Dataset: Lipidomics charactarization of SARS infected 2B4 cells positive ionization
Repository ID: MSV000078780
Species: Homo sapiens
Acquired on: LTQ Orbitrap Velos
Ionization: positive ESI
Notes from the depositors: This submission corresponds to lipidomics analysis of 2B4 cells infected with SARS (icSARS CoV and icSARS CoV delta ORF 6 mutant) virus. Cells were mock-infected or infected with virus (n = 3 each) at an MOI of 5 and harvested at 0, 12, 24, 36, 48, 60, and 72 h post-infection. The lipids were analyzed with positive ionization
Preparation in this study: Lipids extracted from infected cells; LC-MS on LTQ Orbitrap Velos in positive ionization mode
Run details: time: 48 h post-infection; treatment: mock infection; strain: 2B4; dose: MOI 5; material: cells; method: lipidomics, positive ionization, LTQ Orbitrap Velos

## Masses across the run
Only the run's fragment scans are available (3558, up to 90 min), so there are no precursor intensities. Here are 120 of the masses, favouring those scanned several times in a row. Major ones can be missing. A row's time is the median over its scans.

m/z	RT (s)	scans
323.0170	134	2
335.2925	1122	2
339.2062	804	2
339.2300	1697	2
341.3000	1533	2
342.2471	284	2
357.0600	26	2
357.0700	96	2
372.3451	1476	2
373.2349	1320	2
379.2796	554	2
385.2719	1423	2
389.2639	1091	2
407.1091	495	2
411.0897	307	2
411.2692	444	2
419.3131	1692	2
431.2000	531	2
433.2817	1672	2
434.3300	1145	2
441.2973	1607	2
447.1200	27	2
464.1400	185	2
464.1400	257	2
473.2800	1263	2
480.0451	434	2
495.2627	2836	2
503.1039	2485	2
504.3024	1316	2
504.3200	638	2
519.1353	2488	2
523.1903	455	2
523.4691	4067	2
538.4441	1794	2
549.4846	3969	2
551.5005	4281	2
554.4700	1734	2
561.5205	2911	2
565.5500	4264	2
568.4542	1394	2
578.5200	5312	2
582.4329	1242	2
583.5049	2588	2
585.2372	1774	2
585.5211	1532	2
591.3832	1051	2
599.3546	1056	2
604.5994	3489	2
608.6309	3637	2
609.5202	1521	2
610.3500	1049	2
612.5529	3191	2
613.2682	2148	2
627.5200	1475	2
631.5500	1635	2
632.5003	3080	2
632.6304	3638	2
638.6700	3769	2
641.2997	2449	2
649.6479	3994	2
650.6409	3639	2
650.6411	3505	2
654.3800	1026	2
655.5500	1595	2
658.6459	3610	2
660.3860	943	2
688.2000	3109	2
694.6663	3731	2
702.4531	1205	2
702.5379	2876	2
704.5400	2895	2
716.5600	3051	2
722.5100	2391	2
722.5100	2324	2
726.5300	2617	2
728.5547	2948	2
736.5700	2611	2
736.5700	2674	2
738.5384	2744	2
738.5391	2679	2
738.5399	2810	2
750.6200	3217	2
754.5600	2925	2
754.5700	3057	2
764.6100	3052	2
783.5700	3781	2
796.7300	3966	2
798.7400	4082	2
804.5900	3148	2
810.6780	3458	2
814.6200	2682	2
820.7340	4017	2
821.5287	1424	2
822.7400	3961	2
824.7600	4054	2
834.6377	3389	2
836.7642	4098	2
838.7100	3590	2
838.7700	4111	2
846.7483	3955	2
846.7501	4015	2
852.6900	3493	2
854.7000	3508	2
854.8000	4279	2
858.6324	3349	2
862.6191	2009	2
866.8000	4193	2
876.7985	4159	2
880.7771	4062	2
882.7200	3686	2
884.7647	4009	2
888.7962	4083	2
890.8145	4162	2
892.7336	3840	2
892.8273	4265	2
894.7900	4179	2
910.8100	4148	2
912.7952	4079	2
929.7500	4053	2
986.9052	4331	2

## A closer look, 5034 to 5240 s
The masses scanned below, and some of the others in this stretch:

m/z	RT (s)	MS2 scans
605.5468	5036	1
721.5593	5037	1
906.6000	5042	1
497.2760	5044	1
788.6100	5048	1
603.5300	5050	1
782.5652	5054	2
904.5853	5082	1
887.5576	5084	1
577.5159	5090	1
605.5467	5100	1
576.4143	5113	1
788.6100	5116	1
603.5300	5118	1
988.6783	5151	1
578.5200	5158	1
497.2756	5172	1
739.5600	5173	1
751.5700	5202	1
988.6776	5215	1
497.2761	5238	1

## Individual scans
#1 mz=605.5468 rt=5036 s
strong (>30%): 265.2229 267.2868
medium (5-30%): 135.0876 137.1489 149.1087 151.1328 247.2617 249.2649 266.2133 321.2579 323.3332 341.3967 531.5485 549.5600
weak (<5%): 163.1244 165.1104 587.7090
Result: Composition C39H73O4+; not identified further. A better scan would help confirm this.

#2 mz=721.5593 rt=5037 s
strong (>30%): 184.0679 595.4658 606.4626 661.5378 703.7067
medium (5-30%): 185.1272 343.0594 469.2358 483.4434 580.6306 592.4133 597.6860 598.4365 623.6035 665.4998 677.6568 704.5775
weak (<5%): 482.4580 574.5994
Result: Best ion formula, uncertain: C42H78N2O5P+. A better scan would help confirm this.

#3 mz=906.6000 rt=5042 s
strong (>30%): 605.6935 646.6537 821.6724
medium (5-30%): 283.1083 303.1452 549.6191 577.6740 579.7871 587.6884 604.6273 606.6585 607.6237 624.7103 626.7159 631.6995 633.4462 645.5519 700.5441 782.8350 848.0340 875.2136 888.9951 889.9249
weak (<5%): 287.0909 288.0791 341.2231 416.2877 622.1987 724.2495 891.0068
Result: Best ion formula, uncertain: C47H89NO13P+. This ion alone may not settle the call.

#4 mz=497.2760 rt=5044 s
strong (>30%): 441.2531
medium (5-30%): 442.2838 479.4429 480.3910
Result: [M+Na]+ of C28H43O4P; best candidate, uncertain: bis(2,4-ditert-butylphenyl) hydrogen phosphate, CC(C)(C)c1ccc(OP(=O)(O)Oc2ccc(C(C)(C)C)cc2C(C)(C)C)c(C(C)(C)C)c1. This ion alone may not settle the call.
Peaks: 441.2531 C27H38O3P+

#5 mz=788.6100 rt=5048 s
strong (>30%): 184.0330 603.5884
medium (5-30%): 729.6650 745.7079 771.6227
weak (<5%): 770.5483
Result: Best ion formula, uncertain: C44H87NO8P+.

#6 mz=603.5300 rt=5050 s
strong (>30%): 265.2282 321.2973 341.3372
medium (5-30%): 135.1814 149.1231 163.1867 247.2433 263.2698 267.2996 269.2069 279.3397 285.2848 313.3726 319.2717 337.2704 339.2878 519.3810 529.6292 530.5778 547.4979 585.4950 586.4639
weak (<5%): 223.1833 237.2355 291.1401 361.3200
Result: Best ion formula, uncertain: C39H71O4+. A better scan would help confirm this. Some main peaks are unassigned, so the spectrum may be mixed.

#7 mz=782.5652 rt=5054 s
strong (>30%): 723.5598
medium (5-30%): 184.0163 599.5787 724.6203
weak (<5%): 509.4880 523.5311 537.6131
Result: Best ion formula, uncertain: C44H81NO8P+. A better scan would help confirm this.

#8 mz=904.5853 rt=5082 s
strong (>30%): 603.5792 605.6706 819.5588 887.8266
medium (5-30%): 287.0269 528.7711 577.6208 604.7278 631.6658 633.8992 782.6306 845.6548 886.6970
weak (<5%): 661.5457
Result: Best ion formula, uncertain: C47H87NO13P+.

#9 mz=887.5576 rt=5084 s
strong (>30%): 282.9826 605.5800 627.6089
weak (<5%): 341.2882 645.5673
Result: Best ion formula, uncertain: C47H84O13P+. A better scan would help confirm this.

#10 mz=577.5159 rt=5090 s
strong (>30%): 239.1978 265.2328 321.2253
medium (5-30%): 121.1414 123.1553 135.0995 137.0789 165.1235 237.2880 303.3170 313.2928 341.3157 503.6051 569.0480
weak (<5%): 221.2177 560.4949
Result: Composition C37H69O4+; not identified further. A better scan would help confirm this. Some main peaks are unassigned, so the spectrum may be mixed.

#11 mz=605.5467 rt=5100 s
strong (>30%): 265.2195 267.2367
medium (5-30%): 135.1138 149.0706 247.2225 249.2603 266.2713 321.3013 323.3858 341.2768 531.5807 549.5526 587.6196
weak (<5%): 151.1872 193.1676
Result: Best ion formula, uncertain: C39H73O4+. Some main peaks are unassigned, so the spectrum may be mixed.

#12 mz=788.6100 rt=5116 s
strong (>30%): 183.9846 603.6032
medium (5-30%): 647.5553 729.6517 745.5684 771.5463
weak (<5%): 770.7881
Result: Best ion formula, uncertain: C44H87NO8P+. A better scan would help confirm this. Some main peaks are unassigned, so the spectrum may be mixed.

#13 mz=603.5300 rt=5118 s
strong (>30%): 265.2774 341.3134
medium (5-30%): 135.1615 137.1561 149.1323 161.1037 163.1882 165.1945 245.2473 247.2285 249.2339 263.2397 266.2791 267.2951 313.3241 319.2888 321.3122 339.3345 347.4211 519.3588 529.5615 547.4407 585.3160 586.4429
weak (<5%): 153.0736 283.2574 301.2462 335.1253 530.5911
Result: Composition C39H71O4+; not identified further. A better scan would help confirm this.

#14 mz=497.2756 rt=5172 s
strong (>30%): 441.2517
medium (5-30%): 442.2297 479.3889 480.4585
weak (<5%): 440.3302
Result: Likely formula C28H43O4P ([M+Na]+, ion C28H43NaO4P+). Likely class: Organic phosphoric acids and derivatives. This ion alone may not settle the call.

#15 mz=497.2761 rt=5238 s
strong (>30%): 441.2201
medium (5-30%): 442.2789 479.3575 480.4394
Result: Composition C28H43NaO4P+; not identified further. This ion alone may not settle the call.

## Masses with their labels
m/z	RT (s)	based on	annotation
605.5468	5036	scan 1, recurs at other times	probably C39H73O4+ (perhaps background, or a peak's tail)
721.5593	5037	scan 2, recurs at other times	tentatively C42H78N2O5P+ (perhaps background, or a peak's tail)
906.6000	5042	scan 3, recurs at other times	tentatively C47H89NO13P+ (perhaps background, or a peak's tail)
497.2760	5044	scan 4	tentatively bis(2,4-ditert-butylphenyl) hydrogen phosphate, C28H43O4P [M+Na]+, usually a lab contaminant
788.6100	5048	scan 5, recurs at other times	tentatively C44H87NO8P+ (perhaps background, or a peak's tail)
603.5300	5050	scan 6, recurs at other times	tentatively C39H71O4+ (the spectrum may be mixed) (perhaps background, or a peak's tail)
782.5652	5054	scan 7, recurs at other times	tentatively C44H81NO8P+ (perhaps background, or a peak's tail)
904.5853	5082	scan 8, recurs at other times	tentatively C47H87NO13P+ (perhaps background, or a peak's tail)
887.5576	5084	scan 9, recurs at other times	tentatively C47H84O13P+ (perhaps background, or a peak's tail)
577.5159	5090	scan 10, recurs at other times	probably C37H69O4+ (the spectrum may be mixed) (perhaps background, or a peak's tail)
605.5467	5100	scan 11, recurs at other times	tentatively C39H73O4+ (the spectrum may be mixed) (perhaps background, or a peak's tail)
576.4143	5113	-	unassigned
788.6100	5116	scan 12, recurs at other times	tentatively C44H87NO8P+ (the spectrum may be mixed) (perhaps background, or a peak's tail)
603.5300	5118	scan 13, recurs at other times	probably C39H71O4+ (perhaps background, or a peak's tail)
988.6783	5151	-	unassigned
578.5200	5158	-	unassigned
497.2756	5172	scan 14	probably C28H43O4P [M+Na]+
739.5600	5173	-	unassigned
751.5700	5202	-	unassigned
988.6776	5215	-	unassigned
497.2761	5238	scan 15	probably C28H43NaO4P+